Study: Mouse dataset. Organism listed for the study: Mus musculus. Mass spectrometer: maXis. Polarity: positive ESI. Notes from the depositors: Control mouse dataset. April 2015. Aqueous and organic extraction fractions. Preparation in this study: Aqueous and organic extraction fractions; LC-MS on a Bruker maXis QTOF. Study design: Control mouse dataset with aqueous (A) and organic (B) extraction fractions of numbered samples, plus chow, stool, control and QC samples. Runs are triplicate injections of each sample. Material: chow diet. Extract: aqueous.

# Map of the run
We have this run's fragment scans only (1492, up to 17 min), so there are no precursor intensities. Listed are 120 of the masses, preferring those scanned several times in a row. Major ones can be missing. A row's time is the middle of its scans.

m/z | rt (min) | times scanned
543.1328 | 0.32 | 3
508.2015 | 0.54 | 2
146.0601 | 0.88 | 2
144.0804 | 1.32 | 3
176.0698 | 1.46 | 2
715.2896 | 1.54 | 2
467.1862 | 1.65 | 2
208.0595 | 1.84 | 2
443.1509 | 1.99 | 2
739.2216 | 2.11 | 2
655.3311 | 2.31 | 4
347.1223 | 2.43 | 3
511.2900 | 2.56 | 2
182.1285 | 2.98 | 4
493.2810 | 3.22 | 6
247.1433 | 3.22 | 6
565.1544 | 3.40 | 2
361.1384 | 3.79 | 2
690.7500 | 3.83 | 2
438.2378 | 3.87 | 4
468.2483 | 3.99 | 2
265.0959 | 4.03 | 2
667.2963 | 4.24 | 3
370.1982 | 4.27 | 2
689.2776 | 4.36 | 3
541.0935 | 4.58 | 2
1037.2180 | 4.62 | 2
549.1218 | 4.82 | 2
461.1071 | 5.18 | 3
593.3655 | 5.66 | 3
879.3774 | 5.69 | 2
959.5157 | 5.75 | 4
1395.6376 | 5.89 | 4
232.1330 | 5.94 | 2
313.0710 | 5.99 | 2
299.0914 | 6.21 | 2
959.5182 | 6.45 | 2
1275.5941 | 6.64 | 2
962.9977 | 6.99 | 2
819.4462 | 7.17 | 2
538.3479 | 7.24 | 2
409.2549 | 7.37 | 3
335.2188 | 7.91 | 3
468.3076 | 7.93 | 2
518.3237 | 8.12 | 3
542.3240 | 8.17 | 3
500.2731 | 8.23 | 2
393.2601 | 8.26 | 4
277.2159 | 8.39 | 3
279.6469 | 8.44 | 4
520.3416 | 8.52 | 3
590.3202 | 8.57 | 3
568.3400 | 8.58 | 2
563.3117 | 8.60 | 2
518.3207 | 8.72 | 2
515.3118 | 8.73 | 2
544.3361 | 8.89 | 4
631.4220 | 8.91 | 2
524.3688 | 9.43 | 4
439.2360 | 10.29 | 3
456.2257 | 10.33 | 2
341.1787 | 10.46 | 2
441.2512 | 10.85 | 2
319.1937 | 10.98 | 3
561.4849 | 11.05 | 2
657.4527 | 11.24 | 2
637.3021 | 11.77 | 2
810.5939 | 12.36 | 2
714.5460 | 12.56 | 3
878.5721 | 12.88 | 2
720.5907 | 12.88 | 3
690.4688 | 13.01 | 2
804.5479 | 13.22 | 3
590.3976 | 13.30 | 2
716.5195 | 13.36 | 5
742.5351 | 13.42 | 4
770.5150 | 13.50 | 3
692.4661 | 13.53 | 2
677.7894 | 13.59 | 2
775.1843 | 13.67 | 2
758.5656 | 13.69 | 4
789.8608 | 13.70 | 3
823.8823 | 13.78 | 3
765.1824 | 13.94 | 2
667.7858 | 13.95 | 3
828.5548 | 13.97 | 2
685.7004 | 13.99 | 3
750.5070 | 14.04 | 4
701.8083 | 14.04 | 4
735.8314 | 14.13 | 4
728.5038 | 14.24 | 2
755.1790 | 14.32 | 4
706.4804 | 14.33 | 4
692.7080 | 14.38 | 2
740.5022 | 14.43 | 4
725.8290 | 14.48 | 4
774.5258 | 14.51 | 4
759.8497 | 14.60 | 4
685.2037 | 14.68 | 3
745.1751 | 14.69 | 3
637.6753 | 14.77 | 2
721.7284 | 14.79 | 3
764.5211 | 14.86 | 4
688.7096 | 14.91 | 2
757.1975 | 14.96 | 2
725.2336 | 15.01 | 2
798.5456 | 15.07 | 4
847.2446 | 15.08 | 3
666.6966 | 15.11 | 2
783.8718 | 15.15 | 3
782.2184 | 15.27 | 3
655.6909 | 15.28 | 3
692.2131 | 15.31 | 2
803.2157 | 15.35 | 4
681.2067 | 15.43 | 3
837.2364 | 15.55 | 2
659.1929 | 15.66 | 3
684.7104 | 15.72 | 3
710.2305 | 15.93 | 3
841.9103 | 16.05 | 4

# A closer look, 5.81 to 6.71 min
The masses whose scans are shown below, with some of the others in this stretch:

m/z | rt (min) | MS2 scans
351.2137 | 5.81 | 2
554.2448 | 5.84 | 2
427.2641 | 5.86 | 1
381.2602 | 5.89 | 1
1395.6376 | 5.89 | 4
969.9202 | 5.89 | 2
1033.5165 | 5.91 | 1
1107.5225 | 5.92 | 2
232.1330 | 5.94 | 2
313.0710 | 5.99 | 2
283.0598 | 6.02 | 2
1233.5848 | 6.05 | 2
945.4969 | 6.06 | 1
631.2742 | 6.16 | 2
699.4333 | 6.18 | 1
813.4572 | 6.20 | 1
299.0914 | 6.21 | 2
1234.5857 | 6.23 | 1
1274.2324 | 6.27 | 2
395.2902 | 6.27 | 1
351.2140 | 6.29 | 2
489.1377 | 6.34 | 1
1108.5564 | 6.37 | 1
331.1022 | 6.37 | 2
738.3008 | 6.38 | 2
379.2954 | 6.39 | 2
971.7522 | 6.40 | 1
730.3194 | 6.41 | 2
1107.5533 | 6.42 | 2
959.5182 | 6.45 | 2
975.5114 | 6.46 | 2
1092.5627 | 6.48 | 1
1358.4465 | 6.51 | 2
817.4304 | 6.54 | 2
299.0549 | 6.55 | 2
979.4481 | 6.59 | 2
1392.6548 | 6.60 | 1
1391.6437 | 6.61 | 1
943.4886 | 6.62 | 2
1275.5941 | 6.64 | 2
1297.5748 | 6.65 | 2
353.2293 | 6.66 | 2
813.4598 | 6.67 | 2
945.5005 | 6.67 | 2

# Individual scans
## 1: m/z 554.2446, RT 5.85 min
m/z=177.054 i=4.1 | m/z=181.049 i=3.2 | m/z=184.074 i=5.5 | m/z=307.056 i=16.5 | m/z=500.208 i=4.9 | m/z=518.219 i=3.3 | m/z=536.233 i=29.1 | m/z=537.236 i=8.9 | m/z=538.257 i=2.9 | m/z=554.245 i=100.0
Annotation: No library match. Formula: undetermined. Precursor loses H2O to 536.233.

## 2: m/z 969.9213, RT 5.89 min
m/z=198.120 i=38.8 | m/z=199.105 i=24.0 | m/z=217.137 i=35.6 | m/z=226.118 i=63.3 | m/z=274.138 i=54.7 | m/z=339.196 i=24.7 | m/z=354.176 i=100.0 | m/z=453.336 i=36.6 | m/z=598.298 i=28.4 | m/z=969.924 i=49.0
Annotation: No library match. Formula: undetermined.

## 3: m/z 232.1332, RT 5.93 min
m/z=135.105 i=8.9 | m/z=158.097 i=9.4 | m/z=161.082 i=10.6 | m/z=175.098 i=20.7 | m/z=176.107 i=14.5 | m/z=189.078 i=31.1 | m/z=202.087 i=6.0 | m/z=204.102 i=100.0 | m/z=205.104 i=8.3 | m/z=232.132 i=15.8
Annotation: C14H18NO2+; most likely C14H17NO2 as [M+H]+. No structure assigned.
Peak formulas, by exact mass: m/z 232.132 precursor; m/z 204.102 C12H14NO2+ loss of C2H4; m/z 189.078 C11H11NO2+•; m/z 176.107 C11H14NO+ loss of C3H4O; m/z 175.098 C11H13NO+•; m/z 161.082 C10H11NO+•; m/z 158.097 C11H12N+ loss of C3H6O2
Chance of each structure for C14H17NO2 [M+H]+: 6-ethoxy-2,2,4-trimethylquinolin-8-one, CCOC1=CC(=O)C2=NC(C)(C)C=C(C)C2=C1 (17%); other (83%)

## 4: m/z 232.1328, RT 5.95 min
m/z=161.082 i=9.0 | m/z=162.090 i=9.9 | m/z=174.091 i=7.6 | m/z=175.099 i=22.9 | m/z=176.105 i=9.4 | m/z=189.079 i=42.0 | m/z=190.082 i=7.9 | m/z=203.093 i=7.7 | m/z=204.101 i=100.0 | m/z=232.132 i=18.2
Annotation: Composition C14H18NO2+; not identified further.
Peak formulas, by exact mass: m/z 232.132 precursor; m/z 204.101 C12H14NO2+ loss of C2H4; m/z 189.079 C11H11NO2+•; m/z 176.105 C11H14NO+ loss of C3H4O; m/z 175.099 C11H13NO+•; m/z 174.091 C11H12NO+ loss of C3H6O; m/z 162.090 C10H12NO+ loss of C4H6O
Chance of each structure for C14H17NO2 [M+H]+: 6-ethoxy-2,2,4-trimethylquinolin-8-one, CCOC1=CC(=O)C2=NC(C)(C)C=C(C)C2=C1 (17%); other (83%)

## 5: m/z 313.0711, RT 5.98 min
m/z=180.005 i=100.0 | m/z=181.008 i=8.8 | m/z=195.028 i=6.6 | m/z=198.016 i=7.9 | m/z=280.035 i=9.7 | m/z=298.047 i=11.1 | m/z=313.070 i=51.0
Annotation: C17H13O6+; most likely C17H12O6 as [M+H]+. No structure assigned.
Peak formulas, by exact mass: m/z 313.070 precursor; m/z 298.047 C16H10O6+•; m/z 195.028 C9H7O5+ loss of C8H6O
Chance of each structure for C17H12O6 [M+H]+: Betavulgarin, COc1c2c(cc3occ(-c4ccccc4O)c(=O)c13)OCO2 (49%); other (51%)

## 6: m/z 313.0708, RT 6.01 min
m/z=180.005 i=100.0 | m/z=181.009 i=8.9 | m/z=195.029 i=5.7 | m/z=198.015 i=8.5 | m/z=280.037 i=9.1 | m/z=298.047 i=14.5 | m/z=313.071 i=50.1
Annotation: C17H13O6+; most likely C17H12O6 as [M+H]+. No structure assigned.
Peak formulas, by exact mass: m/z 313.071 precursor; m/z 298.047 C16H10O6+•; m/z 195.029 C9H7O5+ loss of C8H6O
Chance of each structure for C17H12O6 [M+H]+: Betavulgarin, COc1c2c(cc3occ(-c4ccccc4O)c(=O)c13)OCO2 (49%); other (51%)

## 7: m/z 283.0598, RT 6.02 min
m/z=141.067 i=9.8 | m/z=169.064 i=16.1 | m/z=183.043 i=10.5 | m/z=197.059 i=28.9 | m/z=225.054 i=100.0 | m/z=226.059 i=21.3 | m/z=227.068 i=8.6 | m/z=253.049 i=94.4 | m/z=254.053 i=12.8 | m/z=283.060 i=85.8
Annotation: C16H11O5+; most likely C16H10O5 as [M+H]+. No structure assigned.
Peak formulas, by exact mass: m/z 283.060 precursor; m/z 253.049 C15H9O4+ loss of CH2O; m/z 227.068 C14H11O3+ loss of C2O2; m/z 225.054 C14H9O3+ loss of C2H2O2; m/z 197.059 C13H9O2+ loss of C3H2O3; m/z 183.043 C12H7O2+ loss of C4H4O3; m/z 169.064 C12H9O+ loss of C4H2O4
Chance of each structure for C16H10O5 [M+H]+: Pseudobaptigenin, O=c1c(-c2ccc3c(c2)OCO3)coc2cc(O)ccc12 (21%); Dehydromaackiain, Oc1ccc2c(c1)OCc1c-2oc2cc3c(cc12)OCO3 (6%); other (73%)

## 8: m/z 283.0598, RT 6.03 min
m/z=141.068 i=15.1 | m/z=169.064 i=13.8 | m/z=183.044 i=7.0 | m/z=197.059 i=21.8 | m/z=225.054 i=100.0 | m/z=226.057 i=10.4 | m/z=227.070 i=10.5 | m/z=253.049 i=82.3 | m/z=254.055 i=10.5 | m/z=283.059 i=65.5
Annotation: C16H11O5+; most likely C16H10O5 as [M+H]+. No structure assigned.
Peak formulas, by exact mass: m/z 283.059 precursor; m/z 253.049 C15H9O4+ loss of CH2O; m/z 227.070 C14H11O3+ loss of C2O2; m/z 225.054 C14H9O3+ loss of C2H2O2; m/z 197.059 C13H9O2+ loss of C3H2O3; m/z 183.044 C12H7O2+ loss of C4H4O3; m/z 169.064 C12H9O+ loss of C4H2O4
Chance of each structure for C16H10O5 [M+H]+: Pseudobaptigenin, O=c1c(-c2ccc3c(c2)OCO3)coc2cc(O)ccc12 (21%); Dehydromaackiain, Oc1ccc2c(c1)OCc1c-2oc2cc3c(cc12)OCO3 (6%); other (73%)

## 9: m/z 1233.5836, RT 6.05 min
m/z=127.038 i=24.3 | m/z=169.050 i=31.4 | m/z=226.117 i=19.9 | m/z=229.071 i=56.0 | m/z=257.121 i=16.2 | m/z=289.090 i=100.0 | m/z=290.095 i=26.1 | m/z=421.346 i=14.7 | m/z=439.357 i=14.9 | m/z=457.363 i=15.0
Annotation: C59H93O27+; most likely C59H92O27 as [M+H]+. No structure assigned.
Peak formulas, by exact mass: m/z 457.363 C30H49O3+; m/z 439.357 C30H47O2+; m/z 421.346 C30H45O+; m/z 289.090 C12H17O8+; m/z 257.121 C9H21O8+; m/z 229.071 C10H13O6+; m/z 169.050 C8H9O4+; m/z 127.038 C6H7O3+
Chance of each structure for C59H92O27 [M+H]+: CC(=O)OCC1OC(OC2C(O)COC(OC3C(O)C(C)(C)CC4C5=CCC6C7(C)CCC(OC8OC(C(=O)O)C(O)C(O)C8OC8OC(CO)C(O)C(O)C8O)C(C)(CO)C7CCC6(C)C5(C)CCC43C)C2O)C(O)C(OC(C)=O)C1OC(C)=O (in silico) (12%); CC(=O)OCC1OC(OC2C(O)COC(OC3C(O)C(C)(C)CC4C5=CCC6C7(C)CCC(OC8OC(C(=O)O)C(O)C(O)C8OC8OC(CO)C(O)C(O)C8O)C(C)(CO)C7CCC6(C)C5(C)CCC43C)C2O)C(OC(C)=O)C(OC(C)=O)C1O (in silico) (5%); other (83%)

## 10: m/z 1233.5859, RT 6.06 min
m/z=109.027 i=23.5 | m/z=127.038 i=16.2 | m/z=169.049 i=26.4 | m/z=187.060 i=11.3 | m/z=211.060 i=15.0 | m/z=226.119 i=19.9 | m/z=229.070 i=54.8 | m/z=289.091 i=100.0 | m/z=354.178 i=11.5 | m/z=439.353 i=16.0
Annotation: C59H93O27+; most likely C59H92O27 as [M+H]+. No structure assigned.
Peak formulas, by exact mass: m/z 439.353 C30H47O2+; m/z 289.091 C12H17O8+; m/z 229.070 C10H13O6+; m/z 226.119 C12H18O4+•; m/z 211.060 C10H11O5+; m/z 187.060 C8H11O5+; m/z 169.049 C8H9O4+; m/z 127.038 C6H7O3+
Chance of each structure for C59H92O27 [M+H]+: CC(=O)OCC1OC(OC2C(O)COC(OC3C(O)C(C)(C)CC4C5=CCC6C7(C)CCC(OC8OC(C(=O)O)C(O)C(O)C8OC8OC(CO)C(O)C(O)C8O)C(C)(CO)C7CCC6(C)C5(C)CCC43C)C2O)C(O)C(OC(C)=O)C1OC(C)=O (in silico) (12%); CC(=O)OCC1OC(OC2C(O)COC(OC3C(O)C(C)(C)CC4C5=CCC6C7(C)CCC(OC8OC(C(=O)O)C(O)C(O)C8OC8OC(CO)C(O)C(O)C8O)C(C)(CO)C7CCC6(C)C5(C)CCC43C)C2O)C(OC(C)=O)C(OC(C)=O)C1O (in silico) (5%); other (83%)

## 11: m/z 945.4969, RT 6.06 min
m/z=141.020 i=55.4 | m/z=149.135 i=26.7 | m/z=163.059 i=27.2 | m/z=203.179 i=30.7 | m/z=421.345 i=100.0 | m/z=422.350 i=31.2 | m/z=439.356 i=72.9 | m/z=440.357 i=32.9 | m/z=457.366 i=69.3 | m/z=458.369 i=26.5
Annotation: Tentative composition C47H77O19+.
Peak formulas, by exact mass: m/z 457.366 C30H49O3+; m/z 439.356 C30H47O2+; m/z 421.345 C30H45O+; m/z 203.179 C15H23+; m/z 163.059 C6H11O5+
Chance of each structure for C47H76O19 [M+H]+: Kudzusaponin SA2, CC1(C)CC2C3=CCC4C5(C)CCC(OC6OC(C(=O)O)C(O)C(O)C6OC6OC(CO)C(O)C(O)C6O)C(C)(CO)C5CCC4(C)C3(C)CCC2(C)C(OC2OCC(O)C(O)C2O)C1O (33%); CC1(C)CC2C3=CCC4C5(C)CCC(OC6OC(C(=O)O)C(O)C(O)C6OC6OC(CO)C(O)C(O)C6O)C(C)(CO)C5CCC4(C)C3(C)CCC2(C)C(O)C1OC1OCC(O)C(O)C1O (4%); CC1(C)CC2C3=CCC4C5(C)CCC(OC6OC(C(=O)O)C(O)C(O)C6O)C(C)(CO)C5CCC4(C)C3(C)CCC2(C)C(OC2OCC(O)C(OC3OC(CO)C(O)C(O)C3O)C2O)C1O (3%); other (60%)

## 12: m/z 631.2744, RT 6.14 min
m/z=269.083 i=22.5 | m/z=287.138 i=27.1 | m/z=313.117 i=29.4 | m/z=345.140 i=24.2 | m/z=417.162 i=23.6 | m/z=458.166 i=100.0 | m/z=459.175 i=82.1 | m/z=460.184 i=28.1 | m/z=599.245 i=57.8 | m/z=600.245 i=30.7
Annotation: [M+H]+ of C34H38N4O8; best candidate, uncertain: C=CC1=C(C)C(=Cc2[nH]c(C3c4[nH]c(CC5NC(=O)C(C)=C5CCO)c(C)c4C(=O)C3C(=O)OC)c(CCC(=O)O)c2C)NC1=O.
Peak formulas, by exact mass: m/z 599.245 C33H35N4O7+ loss of CH4O; m/z 460.184 C26H26N3O5+ loss of C8H13NO3; m/z 459.175 C23H27N2O8+ loss of C11H12N2; m/z 458.166 C23H26N2O8+•; m/z 417.162 C21H25N2O7+; m/z 345.140 C13H21N4O7+; m/z 313.117 C17H17N2O4+; m/z 287.138 C16H19N2O3+
Chance of each structure for C34H38N4O8 [M+H]+: C=CC1=C(C)C(=Cc2[nH]c(C3c4[nH]c(CC5NC(=O)C(C)=C5CCO)c(C)c4C(=O)C3C(=O)OC)c(CCC(=O)O)c2C)NC1=O (63%); C=CC1=C(C)C(c2[nH]c(C3c4[nH]c(Cc5[nH]c(C=O)c(C)c5CCO)c(C)c4C(=O)C3C(=O)OC)c(CCC(=O)O)c2C)NC1=O (4%); other (33%)

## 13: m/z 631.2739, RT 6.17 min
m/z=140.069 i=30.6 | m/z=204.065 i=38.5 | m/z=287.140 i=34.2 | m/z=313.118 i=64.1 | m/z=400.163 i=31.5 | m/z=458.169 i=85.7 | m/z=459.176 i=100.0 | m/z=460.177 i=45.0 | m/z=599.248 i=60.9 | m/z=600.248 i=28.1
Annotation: [M+H]+ of C34H38N4O8; best candidate, uncertain: C=CC1=C(C)C(=Cc2[nH]c(C3c4[nH]c(CC5NC(=O)C(C)=C5CCO)c(C)c4C(=O)C3C(=O)OC)c(CCC(=O)O)c2C)NC1=O.
Peak formulas, by exact mass: m/z 599.248 C33H35N4O7+ loss of CH4O; m/z 458.169 C26H24N3O5+ loss of C8H15NO3; m/z 400.163 C24H22N3O3+; m/z 313.118 C17H17N2O4+; m/z 204.065 C11H10NO3+; m/z 140.069 C7H10NO2+
Chance of each structure for C34H38N4O8 [M+H]+: C=CC1=C(C)C(=Cc2[nH]c(C3c4[nH]c(CC5NC(=O)C(C)=C5CCO)c(C)c4C(=O)C3C(=O)OC)c(CCC(=O)O)c2C)NC1=O (65%); C=CC1=C(C)C(c2[nH]c(C3c4[nH]c(Cc5[nH]c(C=O)c(C)c5CCO)c(C)c4C(=O)C3C(=O)OC)c(CCC(=O)O)c2C)NC1=O (4%); other (31%)

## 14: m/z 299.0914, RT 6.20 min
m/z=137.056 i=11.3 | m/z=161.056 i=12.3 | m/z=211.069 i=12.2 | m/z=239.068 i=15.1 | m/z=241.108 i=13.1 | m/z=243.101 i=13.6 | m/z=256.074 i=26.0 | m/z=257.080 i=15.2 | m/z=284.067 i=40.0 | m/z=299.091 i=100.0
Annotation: Composition C17H15O5+; not identified further.

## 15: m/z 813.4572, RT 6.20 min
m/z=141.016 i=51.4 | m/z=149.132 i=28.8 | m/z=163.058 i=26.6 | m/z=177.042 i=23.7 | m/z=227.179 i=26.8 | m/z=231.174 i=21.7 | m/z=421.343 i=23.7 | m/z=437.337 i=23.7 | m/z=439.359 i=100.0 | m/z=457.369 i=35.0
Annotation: Tentative composition C42H69O15+. The call may need more than this one scan.

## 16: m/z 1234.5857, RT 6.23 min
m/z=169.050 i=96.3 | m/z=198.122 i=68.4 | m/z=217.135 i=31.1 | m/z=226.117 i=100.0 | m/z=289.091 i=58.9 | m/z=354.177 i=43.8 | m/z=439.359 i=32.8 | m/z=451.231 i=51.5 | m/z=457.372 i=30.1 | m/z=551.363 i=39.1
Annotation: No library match. Formula: undetermined.

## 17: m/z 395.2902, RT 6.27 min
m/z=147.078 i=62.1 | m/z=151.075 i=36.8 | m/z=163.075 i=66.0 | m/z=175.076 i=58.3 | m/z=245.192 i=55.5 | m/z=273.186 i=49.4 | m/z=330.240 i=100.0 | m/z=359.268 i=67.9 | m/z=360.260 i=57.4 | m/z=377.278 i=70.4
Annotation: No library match. Formula: undetermined. Precursor loses H2O to 377.278, 2 H2O to 359.268.

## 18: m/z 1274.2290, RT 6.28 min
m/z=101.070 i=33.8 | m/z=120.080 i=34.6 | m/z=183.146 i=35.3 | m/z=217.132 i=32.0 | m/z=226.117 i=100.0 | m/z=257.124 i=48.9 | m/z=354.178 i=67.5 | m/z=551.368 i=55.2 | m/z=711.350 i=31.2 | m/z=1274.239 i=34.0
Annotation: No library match. Formula: undetermined. Small ions: 120.080 C8H10N+, 101.070 C4H9N2O+. Commonly read as 120.080 (phenylalanine immonium), though other structures fit.

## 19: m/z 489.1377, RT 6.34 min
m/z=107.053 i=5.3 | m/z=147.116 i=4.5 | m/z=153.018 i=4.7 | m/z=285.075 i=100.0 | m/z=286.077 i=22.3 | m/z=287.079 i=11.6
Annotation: C24H25O11+; most likely C24H24O11 as [M+H]+. No structure assigned.
Peak formulas, by exact mass: m/z 285.075 C16H13O5+; m/z 153.018 C7H5O4+; m/z 147.116 C11H15+

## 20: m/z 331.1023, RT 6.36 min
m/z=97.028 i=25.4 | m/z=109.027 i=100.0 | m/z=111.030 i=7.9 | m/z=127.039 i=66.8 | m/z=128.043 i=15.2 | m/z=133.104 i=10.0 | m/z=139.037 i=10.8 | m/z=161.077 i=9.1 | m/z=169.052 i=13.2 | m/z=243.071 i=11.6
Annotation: C14H19O9+; most likely C14H18O9 as [M+H]+. No structure assigned. A better scan would help confirm this.
Peak formulas, by exact mass: m/z 243.071 C7H15O9+ loss of C7H4; m/z 127.039 C6H7O3+; m/z 109.027 C6H5O2+; m/z 97.028 C5H5O2+

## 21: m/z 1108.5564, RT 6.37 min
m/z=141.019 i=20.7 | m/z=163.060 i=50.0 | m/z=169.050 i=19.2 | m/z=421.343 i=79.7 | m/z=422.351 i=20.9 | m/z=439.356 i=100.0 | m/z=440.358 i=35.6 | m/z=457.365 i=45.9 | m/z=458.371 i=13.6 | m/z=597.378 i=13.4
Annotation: Tentatively Soyasaponin A2, CC1(C)CC2C3=CCC4C5(C)CCC(OC6OC(C(=O)O)C(O)C(O)C6OC6OC(CO)C(O)C(O)C6O)C(C)(CO)C5CCC4(C)C3(C)CCC2(C)C(OC2OCC(O)C(OC3OC(CO)C(O)C(O)C3O)C2O)C1O or a related isomer (C53H86O24, [M+H]+). The selected precursor is its M+1 isotope peak.

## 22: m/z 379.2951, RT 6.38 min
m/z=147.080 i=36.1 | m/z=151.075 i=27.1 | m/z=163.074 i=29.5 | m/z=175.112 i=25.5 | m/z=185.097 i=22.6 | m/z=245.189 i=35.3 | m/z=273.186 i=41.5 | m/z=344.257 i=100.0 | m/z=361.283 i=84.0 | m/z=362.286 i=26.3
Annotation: Tentative composition C22H39N2O3+.
Peak formulas, by exact mass: m/z 361.283 C22H37N2O2+ loss of H2O; m/z 344.257 C22H34NO2+ loss of H2O + NH3; m/z 245.189 C17H25O+ loss of C5H14N2O2; m/z 185.097 C13H13O+; m/z 175.112 C12H15O+; m/z 163.074 C10H11O2+; m/z 151.075 C9H11O2+; m/z 147.080 C10H11O+

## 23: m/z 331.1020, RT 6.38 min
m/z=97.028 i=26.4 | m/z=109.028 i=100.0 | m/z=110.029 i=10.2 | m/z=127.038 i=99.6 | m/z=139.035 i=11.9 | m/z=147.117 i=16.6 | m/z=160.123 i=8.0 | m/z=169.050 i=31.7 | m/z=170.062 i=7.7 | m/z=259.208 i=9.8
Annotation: C14H19O9+; most likely C14H18O9 as [M+H]+. No structure assigned.
Peak formulas, by exact mass: m/z 169.050 C8H9O4+ loss of C6H10O5; m/z 147.117 C11H15+ loss of C3H4O9; m/z 127.038 C6H7O3+; m/z 109.028 C6H5O2+; m/z 97.028 C5H5O2+

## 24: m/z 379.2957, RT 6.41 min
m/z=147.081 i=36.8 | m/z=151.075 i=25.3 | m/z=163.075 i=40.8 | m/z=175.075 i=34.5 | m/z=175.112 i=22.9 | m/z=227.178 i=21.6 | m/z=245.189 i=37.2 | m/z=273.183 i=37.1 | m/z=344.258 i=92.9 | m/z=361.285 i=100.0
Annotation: Tentative composition C22H39N2O3+.
Peak formulas, by exact mass: m/z 361.285 C22H37N2O2+ loss of H2O; m/z 344.258 C22H34NO2+ loss of H2O + NH3; m/z 245.189 C17H25O+ loss of C5H14N2O2; m/z 175.112 C12H15O+; m/z 175.075 C11H11O2+; m/z 163.075 C10H11O2+; m/z 151.075 C9H11O2+; m/z 147.081 C10H11O+

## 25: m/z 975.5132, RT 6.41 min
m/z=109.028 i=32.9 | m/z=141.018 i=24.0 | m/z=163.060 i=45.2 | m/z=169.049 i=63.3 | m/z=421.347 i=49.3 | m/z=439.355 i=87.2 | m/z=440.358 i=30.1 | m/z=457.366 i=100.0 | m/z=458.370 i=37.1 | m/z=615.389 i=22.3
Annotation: C48H79O20+; most likely C48H78O20 as [M+H]+. No structure assigned.
Peak formulas, by exact mass: m/z 457.366 C30H49O3+; m/z 439.355 C30H47O2+; m/z 421.347 C30H45O+; m/z 169.049 C8H9O4+; m/z 163.060 C6H11O5+; m/z 141.018 C6H5O4+; m/z 109.028 C6H5O2+

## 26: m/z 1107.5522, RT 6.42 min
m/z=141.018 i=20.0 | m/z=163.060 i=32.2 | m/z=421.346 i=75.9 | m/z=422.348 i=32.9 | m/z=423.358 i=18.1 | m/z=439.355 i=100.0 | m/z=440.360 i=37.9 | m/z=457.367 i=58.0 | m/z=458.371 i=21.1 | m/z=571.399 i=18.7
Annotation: Tentatively CC1(C)CC2C3=CCC4C5(C)CCC(OC6OC(C(=O)O)C(O)C(O)C6OC6OC(CO)C(O)C(O)C6O)C(C)(CO)C5CCC4(C)C3(C)CCC2(C)C(OC2OCC(O)C(O)C2OC2OC(CO)C(O)C(O)C2O)C1O or a related isomer (C53H86O24, [M+H]+).
Peak formulas, by exact mass: m/z 457.367 C30H49O3+; m/z 439.355 C30H47O2+; m/z 423.358 C30H47O+; m/z 421.346 C30H45O+; m/z 163.060 C6H11O5+; m/z 141.018 C6H5O4+

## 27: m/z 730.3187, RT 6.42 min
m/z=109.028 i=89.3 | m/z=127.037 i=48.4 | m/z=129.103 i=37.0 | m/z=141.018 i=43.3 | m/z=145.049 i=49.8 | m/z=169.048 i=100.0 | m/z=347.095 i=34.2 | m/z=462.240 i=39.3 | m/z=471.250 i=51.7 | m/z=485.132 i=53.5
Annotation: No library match. Formula: undetermined.

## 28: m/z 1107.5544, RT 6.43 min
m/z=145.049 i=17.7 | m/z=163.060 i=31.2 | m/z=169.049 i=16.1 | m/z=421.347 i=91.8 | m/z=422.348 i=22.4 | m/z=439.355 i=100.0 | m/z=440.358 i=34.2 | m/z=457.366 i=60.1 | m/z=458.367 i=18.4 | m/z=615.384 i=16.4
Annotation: Tentatively CC1(C)CC2C3=CCC4C5(C)CCC(OC6OC(C(=O)O)C(O)C(O)C6OC6OC(CO)C(O)C(O)C6O)C(C)(CO)C5CCC4(C)C3(C)CCC2(C)C(OC2OCC(O)C(O)C2OC2OC(CO)C(O)C(O)C2O)C1O or a related isomer (C53H86O24, [M+H]+).
Peak formulas, by exact mass: m/z 615.384 C36H55O8+; m/z 457.366 C30H49O3+; m/z 439.355 C30H47O2+; m/z 421.347 C30H45O+; m/z 169.049 C8H9O4+; m/z 163.060 C6H11O5+; m/z 145.049 C6H9O4+

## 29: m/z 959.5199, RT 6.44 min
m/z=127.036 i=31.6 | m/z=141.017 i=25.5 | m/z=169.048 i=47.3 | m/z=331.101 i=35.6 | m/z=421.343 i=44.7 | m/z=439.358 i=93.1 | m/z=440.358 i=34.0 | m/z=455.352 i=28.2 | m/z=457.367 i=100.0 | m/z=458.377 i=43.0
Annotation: C48H79O19+; most likely C48H78O19 as [M+H]+. No structure assigned.
Peak formulas, by exact mass: m/z 458.377 C30H50O3+•; m/z 457.367 C30H49O3+; m/z 455.352 C30H47O3+; m/z 439.358 C30H47O2+; m/z 421.343 C30H45O+; m/z 331.101 C14H19O9+; m/z 169.048 C8H9O4+; m/z 141.017 C6H5O4+
Chance of each structure for C48H78O19 [M+H]+: CC1OC(OC2C(OC3C(OC4CCC5(C)C(CCC6(C)C5CC=C5C7CC(C)(CO)CC(O)C7(C)CCC56C)C4(C)CO)OC(C(=O)O)C(O)C3O)OC(CO)C(O)C2O)C(O)C(O)C1O (15%); soyasaponin A3, CC1OC(OC2C(OC3C(OC4CCC5(C)C(CCC6(C)C5CC=C5C7CC(C)(C)C(O)C(O)C7(C)CCC56C)C4(C)CO)OC(C(=O)O)C(O)C3O)OC(CO)C(O)C2O)C(O)C(O)C1O (8%); other (77%)

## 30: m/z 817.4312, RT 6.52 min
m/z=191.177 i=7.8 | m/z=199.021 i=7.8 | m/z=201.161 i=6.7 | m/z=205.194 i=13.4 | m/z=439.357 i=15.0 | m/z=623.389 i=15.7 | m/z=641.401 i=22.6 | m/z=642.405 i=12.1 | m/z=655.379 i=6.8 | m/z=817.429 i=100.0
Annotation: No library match. Formula: undetermined. Precursor loses C6H10O5 to 655.379, C6H8O6 to 641.401.

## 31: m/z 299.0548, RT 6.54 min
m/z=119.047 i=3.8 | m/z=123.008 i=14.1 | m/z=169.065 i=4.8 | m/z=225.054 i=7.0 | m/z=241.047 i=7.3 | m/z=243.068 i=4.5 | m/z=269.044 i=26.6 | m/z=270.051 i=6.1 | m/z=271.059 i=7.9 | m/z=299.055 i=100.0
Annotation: C16H11O6+; most likely C16H10O6 as [M+H]+. No structure assigned.
Peak formulas, by exact mass: m/z 299.055 precursor; m/z 271.059 C15H11O5+ loss of CO; m/z 270.051 C15H10O5+•; m/z 269.044 C15H9O5+ loss of CH2O; m/z 241.047 C14H9O4+ loss of C2H2O2; m/z 225.054 C14H9O3+ loss of C2H2O3; m/z 169.065 C12H9O+ loss of C4H2O5

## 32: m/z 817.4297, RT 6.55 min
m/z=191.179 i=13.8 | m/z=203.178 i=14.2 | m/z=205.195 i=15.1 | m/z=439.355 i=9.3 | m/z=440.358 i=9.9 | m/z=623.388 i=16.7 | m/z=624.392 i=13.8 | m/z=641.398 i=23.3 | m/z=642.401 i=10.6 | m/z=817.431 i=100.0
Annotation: C42H66NaO14+; most likely C42H66O14 as [M+Na]+. No structure assigned.
Peak formulas, by exact mass: m/z 817.431 precursor; m/z 641.398 C36H58NaO8+ loss of C6H8O6; m/z 440.358 C28H49NaO2+•; m/z 205.195 C15H25+; m/z 203.178 C15H23+; m/z 191.179 C14H23+

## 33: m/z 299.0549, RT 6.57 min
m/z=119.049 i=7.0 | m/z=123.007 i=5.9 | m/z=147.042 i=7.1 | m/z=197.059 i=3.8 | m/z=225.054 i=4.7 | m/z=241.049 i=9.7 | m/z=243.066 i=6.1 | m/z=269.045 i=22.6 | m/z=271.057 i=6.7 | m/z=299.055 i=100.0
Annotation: [M+H]+ of C16H10O6; best candidate, uncertain: Irilone, O=c1c(-c2ccc(O)cc2)coc2cc3c(c(O)c12)OCO3.
Peak formulas, by exact mass: m/z 299.055 precursor; m/z 269.045 C15H9O5+ loss of CH2O; m/z 243.066 C14H11O4+ loss of C2O2; m/z 241.049 C14H9O4+ loss of C2H2O2; m/z 225.054 C14H9O3+ loss of C2H2O3; m/z 197.059 C13H9O2+ loss of C3H2O4; m/z 119.049 C8H7O+ loss of C8H4O5
Chance of each structure for C16H10O6 [M+H]+: Irilone, O=c1c(-c2ccc(O)cc2)coc2cc3c(c(O)c12)OCO3 (62%); 8,9-dihydroxy-7-phenyl-[1,3]dioxolo[4,5-g]chromen-6-one, O=c1oc2cc3c(c(O)c2c(O)c1-c1ccccc1)OCO3 (3%); other (35%)

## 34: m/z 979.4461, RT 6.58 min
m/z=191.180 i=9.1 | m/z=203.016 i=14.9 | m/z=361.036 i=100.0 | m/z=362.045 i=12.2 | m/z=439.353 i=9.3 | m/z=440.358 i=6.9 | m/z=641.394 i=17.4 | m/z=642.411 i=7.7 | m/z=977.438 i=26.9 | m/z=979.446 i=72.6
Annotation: [M+Na]+ of C47H72O20; probably Betavulgaroside III, CC1(C)CCC2(C(=O)OC3OC(CO)C(O)C(O)C3O)CCC3(C)C(=CCC4C5(C)CCC(OC6OC(C(=O)O)C(O)C(OC(OCC(=O)O)C(O)C(=O)O)C6O)C(C)(C)C5CCC43C)C2C1 or a near isomer.
Peak formulas, by exact mass: m/z 979.446 precursor; m/z 191.180 C14H23+

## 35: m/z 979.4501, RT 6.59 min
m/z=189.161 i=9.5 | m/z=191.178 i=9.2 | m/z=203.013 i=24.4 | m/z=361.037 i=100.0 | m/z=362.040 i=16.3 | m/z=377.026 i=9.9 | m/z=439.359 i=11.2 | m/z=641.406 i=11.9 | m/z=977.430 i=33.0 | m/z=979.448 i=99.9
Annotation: [M+Na]+ of C47H72O20; probably Betavulgaroside III, CC1(C)CCC2(C(=O)OC3OC(CO)C(O)C(O)C3O)CCC3(C)C(=CCC4C5(C)CCC(OC6OC(C(=O)O)C(O)C(OC(OCC(=O)O)C(O)C(=O)O)C6O)C(C)(C)C5CCC43C)C2C1 or a near isomer.
Peak formulas, by exact mass: m/z 979.448 precursor; m/z 439.359 C30H47O2+

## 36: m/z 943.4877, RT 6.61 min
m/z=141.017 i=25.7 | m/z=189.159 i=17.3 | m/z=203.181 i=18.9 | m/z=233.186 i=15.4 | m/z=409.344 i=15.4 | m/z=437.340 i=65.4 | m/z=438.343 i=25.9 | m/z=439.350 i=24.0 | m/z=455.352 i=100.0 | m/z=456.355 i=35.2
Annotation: Tentative composition C47H75O19+. A better scan would help confirm this.
Peak formulas, by exact mass: m/z 455.352 C30H47O3+; m/z 437.340 C30H45O2+; m/z 409.344 C29H45O+; m/z 141.017 C6H5O4+

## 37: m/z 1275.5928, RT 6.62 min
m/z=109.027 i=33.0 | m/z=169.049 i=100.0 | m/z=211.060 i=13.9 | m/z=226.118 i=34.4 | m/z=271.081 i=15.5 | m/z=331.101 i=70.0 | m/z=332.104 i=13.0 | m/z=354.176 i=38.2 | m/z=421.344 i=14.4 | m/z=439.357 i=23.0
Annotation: [M+H]+ of C61H94O28; probably Soyasaponin Af, CC(=O)OCC1OC(OC2C(O)COC(OC3C(O)C(C)(C)CC4C5=CCC6C7(C)CCC(OC8OC(C(=O)O)C(O)C(O)C8OC8OC(CO)C(O)C(O)C8O)C(C)(CO)C7CCC6(C)C5(C)CCC43C)C2O)C(OC(C)=O)C(OC(C)=O)C1OC(C)=O or a near isomer.
Peak formulas, by exact mass: m/z 439.357 C30H47O2+; m/z 421.344 C30H45O+; m/z 331.101 C14H19O9+; m/z 271.081 C12H15O7+; m/z 226.118 C12H18O4+•; m/z 211.060 C10H11O5+; m/z 169.049 C8H9O4+; m/z 109.027 C6H5O2+
Chance of each structure for C61H94O28 [M+H]+: Soyasaponin Af, CC(=O)OCC1OC(OC2C(O)COC(OC3C(O)C(C)(C)CC4C5=CCC6C7(C)CCC(OC8OC(C(=O)O)C(O)C(O)C8OC8OC(CO)C(O)C(O)C8O)C(C)(CO)C7CCC6(C)C5(C)CCC43C)C2O)C(OC(C)=O)C(OC(C)=O)C1OC(C)=O (45%); other (55%)

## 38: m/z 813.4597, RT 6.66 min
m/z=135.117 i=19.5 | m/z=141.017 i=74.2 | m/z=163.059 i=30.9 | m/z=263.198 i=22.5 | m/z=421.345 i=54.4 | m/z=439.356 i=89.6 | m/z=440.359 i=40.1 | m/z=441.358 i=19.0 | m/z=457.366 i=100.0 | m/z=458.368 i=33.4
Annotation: Tentatively Kudzusaponin SA1, CC1(C)CC2C3=CCC4C5(C)CCC(OC6OC(C(=O)O)C(O)C(O)C6OC6OC(CO)C(O)C(O)C6O)C(C)(CO)C5CCC4(C)C3(C)CCC2(C)C(O)C1O or a related isomer (C42H68O15, [M+H]+).
Peak formulas, by exact mass: m/z 457.366 C30H49O3+; m/z 439.356 C30H47O2+; m/z 421.345 C30H45O+; m/z 263.198 C17H27O2+; m/z 163.059 C6H11O5+; m/z 141.017 C6H5O4+; m/z 135.117 C10H15+
Chance of each structure for C42H68O15 [M+H]+: Kudzusaponin SA1, CC1(C)CC2C3=CCC4C5(C)CCC(OC6OC(C(=O)O)C(O)C(O)C6OC6OC(CO)C(O)C(O)C6O)C(C)(CO)C5CCC4(C)C3(C)CCC2(C)C(O)C1O (35%); CC1(CO)CCC2(CO)C(O)CC3(C)C(=CCC4C5(C)CCC(OC6OC(C(=O)O)C(O)C(OC7OC(CO)C(O)C(O)C7O)C6O)C(C)(C)C5CCC43C)C2C1 (4%); CC1(CO)CC(O)C2(C)CCC3(C)C(=CCC4C5(C)CCC(OC6OC(C(=O)O)C(O)C(O)C6OC6OC(CO)C(O)C(O)C6O)C(C)(CO)C5CCC43C)C2C1 (4%); other (57%)

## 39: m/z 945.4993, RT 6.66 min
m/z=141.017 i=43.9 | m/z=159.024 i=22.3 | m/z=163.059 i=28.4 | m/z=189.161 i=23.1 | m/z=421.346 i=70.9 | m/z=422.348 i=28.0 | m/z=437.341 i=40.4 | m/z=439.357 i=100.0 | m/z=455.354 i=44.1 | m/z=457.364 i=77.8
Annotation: C47H77O19+; most likely C47H76O19 as [M+H]+. No structure assigned.
Peak formulas, by exact mass: m/z 457.364 C30H49O3+; m/z 439.357 C30H47O2+; m/z 437.341 C30H45O2+; m/z 421.346 C30H45O+; m/z 163.059 C6H11O5+; m/z 141.017 C6H5O4+
Chance of each structure for C47H76O19 [M+H]+: Kudzusaponin SA2, CC1(C)CC2C3=CCC4C5(C)CCC(OC6OC(C(=O)O)C(O)C(O)C6OC6OC(CO)C(O)C(O)C6O)C(C)(CO)C5CCC4(C)C3(C)CCC2(C)C(OC2OCC(O)C(O)C2O)C1O (39%); CC1(C)CC2C3=CCC4C5(C)CCC(OC6OC(C(=O)O)C(O)C(O)C6OC6OC(CO)C(O)C(O)C6O)C(C)(CO)C5CCC4(C)C3(C)CCC2(C)C(O)C1OC1OCC(O)C(O)C1O (9%); CC1(C)CC2C3=CCC4C5(C)CCC(OC6OC(C(=O)O)C(O)C(O)C6O)C(C)(CO)C5CCC4(C)C3(C)CCC2(C)C(OC2OCC(O)C(OC3OC(CO)C(O)C(O)C3O)C2O)C1O (6%); other (46%)

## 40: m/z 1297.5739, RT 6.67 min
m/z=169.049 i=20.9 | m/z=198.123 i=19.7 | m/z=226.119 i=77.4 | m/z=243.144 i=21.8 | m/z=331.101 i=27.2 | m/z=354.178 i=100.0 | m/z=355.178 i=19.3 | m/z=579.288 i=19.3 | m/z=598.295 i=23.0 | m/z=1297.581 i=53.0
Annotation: Comes out with scan 37, and together they fit one molecule, C61H94O28, as [M+H]+ there and [M+Na]+ here. [M+Na]+ of C61H94O28; probably Soyasaponin Af, CC(=O)OCC1OC(OC2C(O)COC(OC3C(O)C(C)(C)CC4C5=CCC6C7(C)CCC(OC8OC(C(=O)O)C(O)C(O)C8OC8OC(CO)C(O)C(O)C8O)C(C)(CO)C7CCC6(C)C5(C)CCC43C)C2O)C(OC(C)=O)C(OC(C)=O)C1OC(C)=O or a near isomer. This ion alone may not settle the call.
Peak formulas, by exact mass: m/z 1297.581 precursor; m/z 354.178 C20H27NaO4+•; m/z 226.119 C12H18O4+•; m/z 169.049 C8H9O4+

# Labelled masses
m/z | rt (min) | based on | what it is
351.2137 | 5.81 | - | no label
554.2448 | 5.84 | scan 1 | no label
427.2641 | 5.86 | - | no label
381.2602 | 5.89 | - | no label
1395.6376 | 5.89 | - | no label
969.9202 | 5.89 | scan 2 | no label
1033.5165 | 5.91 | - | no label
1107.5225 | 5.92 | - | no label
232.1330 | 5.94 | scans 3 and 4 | probably C14H17NO2 [M+H]+
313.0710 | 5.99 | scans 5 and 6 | probably C17H12O6 [M+H]+
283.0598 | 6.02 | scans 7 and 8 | probably C16H10O5 [M+H]+
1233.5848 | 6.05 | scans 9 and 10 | probably C59H92O27 [M+H]+
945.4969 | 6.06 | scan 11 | tentatively C47H77O19+
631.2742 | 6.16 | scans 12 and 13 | tentatively C=CC1=C(C)C(=Cc2[nH]c(C3c4[nH]c(CC5NC(=O)C(C)=C5CCO)c(C)c4C(=O)C3C(=O)OC)c(CCC(=O)O)c2C)NC1=O, C34H38N4O8 [M+H]+
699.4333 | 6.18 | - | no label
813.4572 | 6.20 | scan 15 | tentatively C42H69O15+
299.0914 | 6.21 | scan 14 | probably C17H15O5+
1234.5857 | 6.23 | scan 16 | no label
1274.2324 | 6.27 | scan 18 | no label
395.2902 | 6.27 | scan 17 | no label
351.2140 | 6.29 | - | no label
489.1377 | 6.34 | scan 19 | probably C24H24O11 [M+H]+
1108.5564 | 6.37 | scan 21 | perhaps an isotope peak of C53H87O24+
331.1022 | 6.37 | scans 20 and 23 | probably C14H18O9 [M+H]+
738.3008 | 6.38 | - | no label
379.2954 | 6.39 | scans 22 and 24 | tentatively C22H39N2O3+
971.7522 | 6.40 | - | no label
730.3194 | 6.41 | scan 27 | no label
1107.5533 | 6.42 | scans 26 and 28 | tentatively CC1(C)CC2C3=CCC4C5(C)CCC(OC6OC(C(=O)O)C(O)C(O)C6OC6OC(CO)C(O)C(O)C6O)C(C)(CO)C5CCC4(C)C3(C)CCC2(C)C(OC2OCC(O)C(O)C2OC2OC(CO)C(O)C(O)C2O)C1O or an isomer, C53H86O24 [M+H]+
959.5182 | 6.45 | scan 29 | probably C48H78O19 [M+H]+
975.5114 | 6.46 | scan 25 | probably C48H78O20 [M+H]+
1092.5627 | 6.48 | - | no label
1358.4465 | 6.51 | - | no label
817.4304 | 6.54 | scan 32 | probably C42H66O14 [M+Na]+
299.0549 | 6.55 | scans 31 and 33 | tentatively Irilone, C16H10O6 [M+H]+
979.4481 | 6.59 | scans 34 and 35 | likely Betavulgaroside III or an isomer, C47H72O20 [M+Na]+
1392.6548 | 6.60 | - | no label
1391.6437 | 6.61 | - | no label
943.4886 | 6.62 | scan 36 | tentatively C47H75O19+
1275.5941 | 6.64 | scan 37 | likely Soyasaponin Af or an isomer, C61H94O28 [M+H]+
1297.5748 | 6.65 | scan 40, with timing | probably [M+Na]+ of the molecule that gives 1275.5941 (likely Soyasaponin Af or an isomer)
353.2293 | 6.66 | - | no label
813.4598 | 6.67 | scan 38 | tentatively Kudzusaponin SA1 or an isomer, C42H68O15 [M+H]+
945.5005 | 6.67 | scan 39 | probably C47H76O19 [M+H]+

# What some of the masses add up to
- At 6.64 min, 2 masses probably come from one molecule, likely Soyasaponin Af or an isomer (C61H94O28): 1275.5941 [M+H]+ and 1297.5748 [M+Na]+.